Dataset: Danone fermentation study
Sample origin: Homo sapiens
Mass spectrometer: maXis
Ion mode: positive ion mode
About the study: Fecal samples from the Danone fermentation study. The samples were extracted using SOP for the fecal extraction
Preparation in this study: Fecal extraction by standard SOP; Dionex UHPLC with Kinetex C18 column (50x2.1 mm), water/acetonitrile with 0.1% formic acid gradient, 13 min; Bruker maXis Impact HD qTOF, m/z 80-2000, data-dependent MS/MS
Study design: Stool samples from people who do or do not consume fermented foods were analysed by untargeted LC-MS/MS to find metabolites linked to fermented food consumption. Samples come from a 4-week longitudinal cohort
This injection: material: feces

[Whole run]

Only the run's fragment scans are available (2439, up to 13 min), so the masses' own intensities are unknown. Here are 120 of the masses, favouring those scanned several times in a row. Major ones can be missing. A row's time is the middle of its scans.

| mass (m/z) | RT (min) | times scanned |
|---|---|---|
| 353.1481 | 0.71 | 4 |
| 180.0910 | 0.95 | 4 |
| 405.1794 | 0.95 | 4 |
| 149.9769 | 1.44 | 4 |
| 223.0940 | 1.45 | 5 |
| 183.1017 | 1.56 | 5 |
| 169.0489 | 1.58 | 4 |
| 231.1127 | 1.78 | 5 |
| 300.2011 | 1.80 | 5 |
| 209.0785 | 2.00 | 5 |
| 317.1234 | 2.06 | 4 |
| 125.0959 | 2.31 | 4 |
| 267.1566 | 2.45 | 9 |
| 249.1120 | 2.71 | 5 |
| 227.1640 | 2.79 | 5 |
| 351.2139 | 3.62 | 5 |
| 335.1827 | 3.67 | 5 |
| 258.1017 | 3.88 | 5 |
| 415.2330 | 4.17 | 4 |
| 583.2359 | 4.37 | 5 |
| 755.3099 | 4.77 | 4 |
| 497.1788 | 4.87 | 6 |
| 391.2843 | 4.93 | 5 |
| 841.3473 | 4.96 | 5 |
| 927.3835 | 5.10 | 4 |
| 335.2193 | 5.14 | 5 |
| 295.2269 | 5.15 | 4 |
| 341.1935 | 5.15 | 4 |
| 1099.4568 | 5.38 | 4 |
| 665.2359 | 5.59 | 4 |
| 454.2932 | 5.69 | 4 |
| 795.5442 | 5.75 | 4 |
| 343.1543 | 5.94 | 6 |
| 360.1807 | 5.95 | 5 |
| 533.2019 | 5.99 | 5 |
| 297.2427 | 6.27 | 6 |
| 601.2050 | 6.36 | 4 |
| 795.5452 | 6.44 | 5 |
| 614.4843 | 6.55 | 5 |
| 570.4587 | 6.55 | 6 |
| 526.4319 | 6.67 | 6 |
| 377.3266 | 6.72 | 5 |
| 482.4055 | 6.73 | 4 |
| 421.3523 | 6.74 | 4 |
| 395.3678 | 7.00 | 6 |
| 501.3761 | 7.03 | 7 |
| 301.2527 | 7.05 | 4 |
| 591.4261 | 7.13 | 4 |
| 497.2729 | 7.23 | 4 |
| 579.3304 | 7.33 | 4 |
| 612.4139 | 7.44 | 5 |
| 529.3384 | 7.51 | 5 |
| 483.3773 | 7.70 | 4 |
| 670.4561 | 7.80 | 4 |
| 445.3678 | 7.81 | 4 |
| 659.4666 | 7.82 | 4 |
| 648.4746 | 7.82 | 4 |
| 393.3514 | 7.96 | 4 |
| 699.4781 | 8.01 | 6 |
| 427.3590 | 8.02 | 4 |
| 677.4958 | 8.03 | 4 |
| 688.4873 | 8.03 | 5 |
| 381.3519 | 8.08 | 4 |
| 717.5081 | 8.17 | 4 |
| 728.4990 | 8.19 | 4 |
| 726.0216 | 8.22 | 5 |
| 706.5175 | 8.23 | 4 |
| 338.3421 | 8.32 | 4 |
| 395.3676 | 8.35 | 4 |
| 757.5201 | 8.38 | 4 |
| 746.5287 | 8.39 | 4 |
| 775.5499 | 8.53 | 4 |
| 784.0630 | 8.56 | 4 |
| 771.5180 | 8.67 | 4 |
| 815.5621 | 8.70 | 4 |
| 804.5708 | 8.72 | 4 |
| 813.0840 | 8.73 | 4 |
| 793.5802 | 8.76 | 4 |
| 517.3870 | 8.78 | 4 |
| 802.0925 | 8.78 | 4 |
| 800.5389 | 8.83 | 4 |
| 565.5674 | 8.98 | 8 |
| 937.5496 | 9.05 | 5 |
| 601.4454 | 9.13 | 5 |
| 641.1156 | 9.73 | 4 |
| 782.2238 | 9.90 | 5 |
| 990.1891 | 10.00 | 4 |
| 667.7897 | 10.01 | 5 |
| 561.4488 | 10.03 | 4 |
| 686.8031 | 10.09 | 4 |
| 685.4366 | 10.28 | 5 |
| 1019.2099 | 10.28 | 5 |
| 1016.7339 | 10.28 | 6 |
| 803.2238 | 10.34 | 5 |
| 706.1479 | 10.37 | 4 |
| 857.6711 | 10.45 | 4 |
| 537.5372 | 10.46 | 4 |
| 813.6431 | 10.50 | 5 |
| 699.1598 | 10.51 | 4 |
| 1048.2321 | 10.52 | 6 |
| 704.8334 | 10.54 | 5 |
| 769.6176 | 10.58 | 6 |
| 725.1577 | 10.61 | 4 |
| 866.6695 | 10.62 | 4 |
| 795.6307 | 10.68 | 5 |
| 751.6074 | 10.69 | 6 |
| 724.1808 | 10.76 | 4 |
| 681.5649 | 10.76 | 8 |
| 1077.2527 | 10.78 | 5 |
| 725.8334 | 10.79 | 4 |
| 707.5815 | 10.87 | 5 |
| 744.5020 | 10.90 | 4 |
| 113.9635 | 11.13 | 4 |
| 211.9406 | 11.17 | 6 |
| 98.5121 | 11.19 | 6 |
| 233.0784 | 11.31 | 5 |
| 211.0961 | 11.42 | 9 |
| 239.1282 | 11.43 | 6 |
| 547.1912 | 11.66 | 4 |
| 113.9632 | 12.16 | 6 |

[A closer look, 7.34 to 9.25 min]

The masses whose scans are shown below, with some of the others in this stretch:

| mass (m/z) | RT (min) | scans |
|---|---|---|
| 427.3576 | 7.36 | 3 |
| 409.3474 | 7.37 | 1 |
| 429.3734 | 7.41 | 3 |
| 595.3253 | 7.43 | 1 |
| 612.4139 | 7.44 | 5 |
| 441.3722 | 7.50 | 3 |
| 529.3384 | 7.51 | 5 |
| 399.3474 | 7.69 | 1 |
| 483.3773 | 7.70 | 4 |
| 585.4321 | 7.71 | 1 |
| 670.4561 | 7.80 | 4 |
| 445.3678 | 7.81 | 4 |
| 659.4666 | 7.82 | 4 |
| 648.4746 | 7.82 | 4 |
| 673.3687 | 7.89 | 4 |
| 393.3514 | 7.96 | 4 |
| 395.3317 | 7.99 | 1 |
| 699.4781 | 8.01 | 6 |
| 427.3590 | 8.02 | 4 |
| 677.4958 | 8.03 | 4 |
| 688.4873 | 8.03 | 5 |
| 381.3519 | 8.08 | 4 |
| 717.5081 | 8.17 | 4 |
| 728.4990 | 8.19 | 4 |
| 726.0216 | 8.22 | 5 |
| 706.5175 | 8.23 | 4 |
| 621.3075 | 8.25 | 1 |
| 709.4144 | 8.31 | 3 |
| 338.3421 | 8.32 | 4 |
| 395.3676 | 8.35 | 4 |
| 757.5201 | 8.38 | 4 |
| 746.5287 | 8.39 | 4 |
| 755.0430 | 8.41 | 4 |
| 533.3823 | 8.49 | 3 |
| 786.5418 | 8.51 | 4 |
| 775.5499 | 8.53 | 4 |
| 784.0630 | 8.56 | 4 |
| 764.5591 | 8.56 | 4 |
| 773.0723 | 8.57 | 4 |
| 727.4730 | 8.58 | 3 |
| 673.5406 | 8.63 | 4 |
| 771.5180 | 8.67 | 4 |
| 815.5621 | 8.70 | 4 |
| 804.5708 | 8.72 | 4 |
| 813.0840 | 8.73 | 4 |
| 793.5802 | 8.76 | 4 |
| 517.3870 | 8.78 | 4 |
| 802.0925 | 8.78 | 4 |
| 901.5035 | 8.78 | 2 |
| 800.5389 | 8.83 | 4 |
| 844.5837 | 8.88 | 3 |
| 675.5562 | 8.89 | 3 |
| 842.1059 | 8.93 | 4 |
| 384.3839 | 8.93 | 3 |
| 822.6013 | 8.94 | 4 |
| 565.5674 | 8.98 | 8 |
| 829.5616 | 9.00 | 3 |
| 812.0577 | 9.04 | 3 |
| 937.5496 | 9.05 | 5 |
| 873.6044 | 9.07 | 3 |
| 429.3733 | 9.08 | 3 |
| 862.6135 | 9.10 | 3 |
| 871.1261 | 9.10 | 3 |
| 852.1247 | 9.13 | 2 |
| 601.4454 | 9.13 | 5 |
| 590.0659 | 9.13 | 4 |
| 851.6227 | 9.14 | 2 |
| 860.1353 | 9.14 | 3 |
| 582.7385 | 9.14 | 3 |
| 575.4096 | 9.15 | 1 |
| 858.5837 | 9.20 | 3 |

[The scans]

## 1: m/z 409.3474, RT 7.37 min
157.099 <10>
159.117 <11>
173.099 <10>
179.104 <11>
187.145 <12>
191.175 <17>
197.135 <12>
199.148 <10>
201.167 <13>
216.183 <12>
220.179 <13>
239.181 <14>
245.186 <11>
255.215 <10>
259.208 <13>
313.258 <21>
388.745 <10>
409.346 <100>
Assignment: Tentative composition C29H45O+. This scan alone may not settle the call.

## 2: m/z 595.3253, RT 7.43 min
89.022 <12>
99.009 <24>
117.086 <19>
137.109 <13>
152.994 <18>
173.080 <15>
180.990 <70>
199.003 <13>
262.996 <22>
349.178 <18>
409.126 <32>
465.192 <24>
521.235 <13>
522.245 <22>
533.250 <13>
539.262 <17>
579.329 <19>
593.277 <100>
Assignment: Losses from the precursor: C4H8 to 539.262. Fragments with one fitting formula: 99.009 C4H3O3+. No confident formula. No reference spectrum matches.

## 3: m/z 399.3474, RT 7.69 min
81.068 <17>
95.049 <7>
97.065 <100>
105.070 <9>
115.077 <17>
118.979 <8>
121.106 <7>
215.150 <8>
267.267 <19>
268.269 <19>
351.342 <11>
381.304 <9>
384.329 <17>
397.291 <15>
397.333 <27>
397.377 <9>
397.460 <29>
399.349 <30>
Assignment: Ion formula C24H47O4+; adduct and structure open.

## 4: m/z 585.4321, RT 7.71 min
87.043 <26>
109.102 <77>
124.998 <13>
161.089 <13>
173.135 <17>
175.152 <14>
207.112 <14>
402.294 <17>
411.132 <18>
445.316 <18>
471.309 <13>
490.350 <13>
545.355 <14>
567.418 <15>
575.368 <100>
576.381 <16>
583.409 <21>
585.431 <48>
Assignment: Ion formula C40H57O3+; adduct and structure open. This scan alone may not settle the call. Much of the strong signal is not assigned to this ion.

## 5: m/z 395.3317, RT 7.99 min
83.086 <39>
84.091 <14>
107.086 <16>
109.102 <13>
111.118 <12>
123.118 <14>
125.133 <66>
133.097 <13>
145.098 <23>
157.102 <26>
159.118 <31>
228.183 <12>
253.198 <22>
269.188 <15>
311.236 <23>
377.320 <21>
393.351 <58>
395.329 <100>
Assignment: Tentative composition C28H43O+.

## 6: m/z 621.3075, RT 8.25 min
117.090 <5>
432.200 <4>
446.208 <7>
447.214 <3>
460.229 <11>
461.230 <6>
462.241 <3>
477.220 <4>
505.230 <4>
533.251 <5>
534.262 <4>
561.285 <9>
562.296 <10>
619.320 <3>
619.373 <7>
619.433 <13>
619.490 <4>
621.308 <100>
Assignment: Tentative composition C37H41N4O5+. (p = 0.59). Class: Tetrapyrroles and derivatives.
Assigned peaks: 621.308 precursor; 561.285 C35H37N4O3+; 534.262 C35H36NO4+; 533.251 C33H33N4O3+; 505.230 C36H29N2O+; 461.230 C29H33O5+; 460.229 C32H30NO2+; 446.208 C26H28N3O4+
Ranked candidates: C=Cc1c(C)c2cc3nc(c4c5[nH]c(cc6nc(cc1[nH]2)C(C)=C6CC)c(C)c5C(=C)C4(O)C(=O)OC)C(CCC(=O)OCC)C3 as [M+H]+: 0.14; C=Cc1c(C)c2cc3nc(c(CC(=O)OC)c4nc(cc5[nH]c(cc1[nH]2)c(C)c5CC)C(C)=C4C(=O)OC)C(CCC(=O)OC)C3C as [M+H-H2O]+: 0.05; something else: 0.81

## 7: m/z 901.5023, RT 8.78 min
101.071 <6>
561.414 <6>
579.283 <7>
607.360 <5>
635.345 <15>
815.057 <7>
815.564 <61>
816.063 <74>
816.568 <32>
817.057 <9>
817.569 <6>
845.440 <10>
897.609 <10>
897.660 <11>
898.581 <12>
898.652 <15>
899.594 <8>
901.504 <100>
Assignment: Losses from the precursor: C4H8 to 845.440. Fragments with one fitting formula: 101.071 C4H9N2O+. No confident formula. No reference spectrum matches.

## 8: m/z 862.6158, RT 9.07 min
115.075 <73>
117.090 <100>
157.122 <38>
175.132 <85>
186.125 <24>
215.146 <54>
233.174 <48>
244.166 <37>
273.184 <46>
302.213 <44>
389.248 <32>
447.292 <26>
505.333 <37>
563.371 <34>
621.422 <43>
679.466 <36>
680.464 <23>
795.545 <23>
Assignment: Fragments with one fitting formula: 157.122 C9H17O2+. No confident formula. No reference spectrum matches.

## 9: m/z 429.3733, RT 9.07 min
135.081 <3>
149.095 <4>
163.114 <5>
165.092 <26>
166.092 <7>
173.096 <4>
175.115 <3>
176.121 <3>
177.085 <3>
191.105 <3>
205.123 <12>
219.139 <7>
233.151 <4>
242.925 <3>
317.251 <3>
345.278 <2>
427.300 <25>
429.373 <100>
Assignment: Ion formula C29H49O2+; adduct and structure open.

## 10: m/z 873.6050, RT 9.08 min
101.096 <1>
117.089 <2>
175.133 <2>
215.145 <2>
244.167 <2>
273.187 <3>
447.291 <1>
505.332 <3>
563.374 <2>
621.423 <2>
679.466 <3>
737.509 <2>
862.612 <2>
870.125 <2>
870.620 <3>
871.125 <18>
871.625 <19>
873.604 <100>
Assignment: Fragments with one fitting formula: 101.096 C6H13O+. No confident formula. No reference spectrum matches.

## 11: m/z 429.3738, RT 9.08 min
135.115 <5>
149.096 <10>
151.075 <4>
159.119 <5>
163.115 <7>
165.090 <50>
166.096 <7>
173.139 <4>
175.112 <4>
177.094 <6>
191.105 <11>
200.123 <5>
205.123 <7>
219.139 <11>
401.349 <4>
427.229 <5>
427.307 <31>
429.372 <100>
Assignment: Ion formula C29H49O2+; adduct and structure open.

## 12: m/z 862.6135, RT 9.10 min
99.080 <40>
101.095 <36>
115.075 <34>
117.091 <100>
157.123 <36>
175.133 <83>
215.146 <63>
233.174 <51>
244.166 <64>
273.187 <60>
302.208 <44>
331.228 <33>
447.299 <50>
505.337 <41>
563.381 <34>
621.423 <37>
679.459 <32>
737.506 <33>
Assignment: Fragments with one fitting formula: 157.123 C9H17O2+, 117.091 C6H13O2+, 115.075 C6H11O2+. No confident formula. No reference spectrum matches.

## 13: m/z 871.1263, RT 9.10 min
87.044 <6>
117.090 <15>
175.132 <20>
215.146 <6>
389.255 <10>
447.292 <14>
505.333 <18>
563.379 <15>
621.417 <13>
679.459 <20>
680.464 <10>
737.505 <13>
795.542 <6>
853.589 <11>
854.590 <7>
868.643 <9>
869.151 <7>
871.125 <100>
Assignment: Fragments with one fitting formula: 87.044 C4H7O2+. No confident formula. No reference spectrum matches.

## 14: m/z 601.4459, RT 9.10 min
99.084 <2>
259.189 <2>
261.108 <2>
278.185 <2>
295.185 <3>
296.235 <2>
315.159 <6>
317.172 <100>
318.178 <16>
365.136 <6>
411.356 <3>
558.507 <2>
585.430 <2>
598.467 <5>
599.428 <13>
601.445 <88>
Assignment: Tentative composition C37H61O6+. This scan alone may not settle the call.

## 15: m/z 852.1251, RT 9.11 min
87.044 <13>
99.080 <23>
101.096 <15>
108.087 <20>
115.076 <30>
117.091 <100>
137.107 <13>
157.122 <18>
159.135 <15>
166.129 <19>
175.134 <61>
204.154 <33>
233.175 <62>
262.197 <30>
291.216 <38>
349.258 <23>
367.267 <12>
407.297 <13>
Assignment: Fragments with one fitting formula: 137.107 C8H13N2+, 117.091 C6H13O2+, 115.076 C6H11O2+, 87.044 C4H7O2+. No confident formula. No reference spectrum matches.

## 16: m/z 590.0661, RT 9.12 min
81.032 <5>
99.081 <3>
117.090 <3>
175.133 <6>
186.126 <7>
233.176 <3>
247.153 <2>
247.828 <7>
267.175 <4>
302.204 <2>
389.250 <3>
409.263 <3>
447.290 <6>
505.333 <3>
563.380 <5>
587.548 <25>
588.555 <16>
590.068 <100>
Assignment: Likely inorganic or metal-containing ion. This scan alone may not settle the call. (p = 0.78)

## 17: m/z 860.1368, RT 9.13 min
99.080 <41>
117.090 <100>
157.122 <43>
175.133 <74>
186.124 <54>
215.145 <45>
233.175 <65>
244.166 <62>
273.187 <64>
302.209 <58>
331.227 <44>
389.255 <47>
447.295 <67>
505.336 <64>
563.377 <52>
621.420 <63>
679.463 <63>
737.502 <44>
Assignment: No confident formula. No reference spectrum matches.

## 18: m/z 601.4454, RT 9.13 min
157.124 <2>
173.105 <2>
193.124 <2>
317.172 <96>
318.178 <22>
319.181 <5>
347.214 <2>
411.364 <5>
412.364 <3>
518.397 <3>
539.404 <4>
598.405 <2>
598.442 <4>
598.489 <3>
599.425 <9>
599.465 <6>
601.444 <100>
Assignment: Tentative composition C37H61O6+. This scan alone may not settle the call.

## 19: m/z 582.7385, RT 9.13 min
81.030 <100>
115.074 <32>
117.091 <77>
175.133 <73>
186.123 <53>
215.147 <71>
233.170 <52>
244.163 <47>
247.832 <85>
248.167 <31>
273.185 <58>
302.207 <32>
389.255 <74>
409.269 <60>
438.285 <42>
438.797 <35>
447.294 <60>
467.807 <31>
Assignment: No confident formula. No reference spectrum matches.

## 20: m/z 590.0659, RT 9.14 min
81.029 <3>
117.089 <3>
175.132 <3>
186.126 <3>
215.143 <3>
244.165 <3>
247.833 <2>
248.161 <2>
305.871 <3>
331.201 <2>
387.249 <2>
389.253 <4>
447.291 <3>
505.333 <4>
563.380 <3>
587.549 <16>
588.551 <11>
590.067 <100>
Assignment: Likely inorganic or metal-containing ion. This scan alone may not settle the call. (p = 0.78)

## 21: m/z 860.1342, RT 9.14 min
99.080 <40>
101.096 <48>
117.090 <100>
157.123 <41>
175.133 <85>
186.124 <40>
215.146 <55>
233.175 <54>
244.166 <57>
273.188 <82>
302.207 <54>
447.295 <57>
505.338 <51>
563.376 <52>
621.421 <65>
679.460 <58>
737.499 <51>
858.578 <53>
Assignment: Fragments with one fitting formula: 101.096 C6H13O+. No confident formula. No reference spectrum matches.

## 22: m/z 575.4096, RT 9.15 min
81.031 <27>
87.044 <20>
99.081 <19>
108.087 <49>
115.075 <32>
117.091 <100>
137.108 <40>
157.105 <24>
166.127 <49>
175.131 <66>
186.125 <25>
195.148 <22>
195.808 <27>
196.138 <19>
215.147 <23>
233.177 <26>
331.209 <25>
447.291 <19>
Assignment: Fragments with one fitting formula: 137.108 C8H13N2+, 117.091 C6H13O2+, 99.081 C6H11O+, 87.044 C4H7O2+. No confident formula. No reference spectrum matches.

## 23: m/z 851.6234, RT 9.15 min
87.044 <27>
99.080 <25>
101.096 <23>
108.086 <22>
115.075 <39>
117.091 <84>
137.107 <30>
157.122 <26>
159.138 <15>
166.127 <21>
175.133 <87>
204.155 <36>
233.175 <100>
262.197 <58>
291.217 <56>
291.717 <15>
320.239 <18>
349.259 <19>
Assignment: Fragments with one fitting formula: 137.107 C8H13N2+, 87.044 C4H7O2+. No confident formula. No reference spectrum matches.

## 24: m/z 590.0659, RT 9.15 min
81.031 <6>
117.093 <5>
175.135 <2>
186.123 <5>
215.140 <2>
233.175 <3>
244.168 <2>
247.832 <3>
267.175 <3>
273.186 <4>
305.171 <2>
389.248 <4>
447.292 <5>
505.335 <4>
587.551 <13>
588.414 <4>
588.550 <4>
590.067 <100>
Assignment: Likely inorganic or metal-containing ion. This scan alone may not settle the call. (p = 0.78)

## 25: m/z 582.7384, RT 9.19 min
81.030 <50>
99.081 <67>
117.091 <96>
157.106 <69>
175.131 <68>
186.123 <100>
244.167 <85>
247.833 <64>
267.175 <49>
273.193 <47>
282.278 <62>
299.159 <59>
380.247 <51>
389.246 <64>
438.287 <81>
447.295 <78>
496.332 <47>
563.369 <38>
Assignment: Fragments with one fitting formula: 117.091 C6H13O2+, 99.081 C6H11O+. No confident formula. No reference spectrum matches.

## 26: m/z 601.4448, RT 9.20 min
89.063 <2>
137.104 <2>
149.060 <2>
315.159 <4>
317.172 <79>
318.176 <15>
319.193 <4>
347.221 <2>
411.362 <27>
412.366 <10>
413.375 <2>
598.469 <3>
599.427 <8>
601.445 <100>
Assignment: Tentative composition C37H61O6+. This scan alone may not settle the call.

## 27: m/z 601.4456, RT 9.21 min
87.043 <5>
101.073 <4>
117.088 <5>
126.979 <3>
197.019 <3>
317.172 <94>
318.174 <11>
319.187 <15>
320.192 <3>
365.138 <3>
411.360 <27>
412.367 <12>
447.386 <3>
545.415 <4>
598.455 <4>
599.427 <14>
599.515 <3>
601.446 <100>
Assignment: Tentative composition C37H61O6+. This scan alone may not settle the call.

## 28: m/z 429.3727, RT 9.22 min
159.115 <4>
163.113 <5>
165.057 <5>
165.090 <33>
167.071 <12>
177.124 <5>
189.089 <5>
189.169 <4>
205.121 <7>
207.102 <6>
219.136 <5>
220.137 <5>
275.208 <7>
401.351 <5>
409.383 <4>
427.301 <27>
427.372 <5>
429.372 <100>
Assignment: Tentative composition C29H49O2+.

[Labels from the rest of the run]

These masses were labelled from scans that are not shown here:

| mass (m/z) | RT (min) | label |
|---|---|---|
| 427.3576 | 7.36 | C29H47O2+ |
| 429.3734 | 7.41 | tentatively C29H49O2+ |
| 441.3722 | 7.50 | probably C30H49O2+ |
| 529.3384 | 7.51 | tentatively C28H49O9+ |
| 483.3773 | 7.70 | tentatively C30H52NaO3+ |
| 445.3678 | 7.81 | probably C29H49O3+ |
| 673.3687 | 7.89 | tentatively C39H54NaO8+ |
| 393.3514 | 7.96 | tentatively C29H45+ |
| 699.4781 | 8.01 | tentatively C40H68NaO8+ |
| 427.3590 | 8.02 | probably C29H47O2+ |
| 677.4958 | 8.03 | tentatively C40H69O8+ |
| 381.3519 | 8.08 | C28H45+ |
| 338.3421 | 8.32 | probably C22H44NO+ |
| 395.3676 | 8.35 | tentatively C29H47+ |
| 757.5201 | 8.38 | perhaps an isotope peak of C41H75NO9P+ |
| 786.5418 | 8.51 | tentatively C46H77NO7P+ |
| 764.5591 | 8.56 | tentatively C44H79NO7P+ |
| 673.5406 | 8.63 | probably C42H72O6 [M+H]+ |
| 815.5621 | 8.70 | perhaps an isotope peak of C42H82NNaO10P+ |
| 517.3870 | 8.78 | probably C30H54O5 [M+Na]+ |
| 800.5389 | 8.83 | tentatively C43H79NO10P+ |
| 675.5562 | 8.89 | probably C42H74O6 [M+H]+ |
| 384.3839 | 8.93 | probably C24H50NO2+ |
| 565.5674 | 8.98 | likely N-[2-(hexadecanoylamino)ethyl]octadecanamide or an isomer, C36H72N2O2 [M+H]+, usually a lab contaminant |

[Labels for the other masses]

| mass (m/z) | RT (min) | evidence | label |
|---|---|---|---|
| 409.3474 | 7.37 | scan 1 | tentatively C29H45O+ |
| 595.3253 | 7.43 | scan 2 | unassigned |
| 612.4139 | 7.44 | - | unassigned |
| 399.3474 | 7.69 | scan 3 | probably C24H47O4+ |
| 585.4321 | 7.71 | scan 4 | probably C40H57O3+ (the spectrum may be mixed) |
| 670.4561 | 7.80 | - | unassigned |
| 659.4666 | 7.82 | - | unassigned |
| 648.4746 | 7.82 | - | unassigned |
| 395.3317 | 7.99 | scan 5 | tentatively C28H43O+ |
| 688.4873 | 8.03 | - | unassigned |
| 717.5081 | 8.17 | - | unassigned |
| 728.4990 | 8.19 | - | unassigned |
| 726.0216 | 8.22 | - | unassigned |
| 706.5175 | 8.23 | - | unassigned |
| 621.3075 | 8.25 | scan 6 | tentatively C37H41N4O5+ |
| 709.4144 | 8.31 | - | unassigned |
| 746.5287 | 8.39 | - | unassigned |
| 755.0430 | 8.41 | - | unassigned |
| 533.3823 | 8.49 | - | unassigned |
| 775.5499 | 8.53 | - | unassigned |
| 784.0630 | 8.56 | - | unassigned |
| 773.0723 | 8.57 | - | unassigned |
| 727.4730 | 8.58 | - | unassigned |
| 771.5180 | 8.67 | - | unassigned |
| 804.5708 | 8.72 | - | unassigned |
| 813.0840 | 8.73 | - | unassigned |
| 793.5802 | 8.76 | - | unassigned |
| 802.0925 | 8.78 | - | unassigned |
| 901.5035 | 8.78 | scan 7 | unassigned |
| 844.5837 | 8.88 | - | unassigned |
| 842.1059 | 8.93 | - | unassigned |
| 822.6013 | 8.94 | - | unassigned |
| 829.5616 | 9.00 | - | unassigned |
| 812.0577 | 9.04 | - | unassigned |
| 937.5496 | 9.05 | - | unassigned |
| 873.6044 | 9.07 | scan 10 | unassigned |
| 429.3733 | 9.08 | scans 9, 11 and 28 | probably C29H49O2+ |
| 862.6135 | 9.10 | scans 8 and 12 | unassigned |
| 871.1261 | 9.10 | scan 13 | unassigned |
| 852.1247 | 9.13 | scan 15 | unassigned |
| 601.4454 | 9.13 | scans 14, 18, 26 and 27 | tentatively C37H61O6+ |
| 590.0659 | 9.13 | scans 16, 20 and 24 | probably an inorganic or metal-containing ion |
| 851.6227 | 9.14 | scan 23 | unassigned |
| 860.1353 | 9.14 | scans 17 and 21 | unassigned |
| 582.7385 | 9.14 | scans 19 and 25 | unassigned |
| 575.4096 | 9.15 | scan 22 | unassigned |
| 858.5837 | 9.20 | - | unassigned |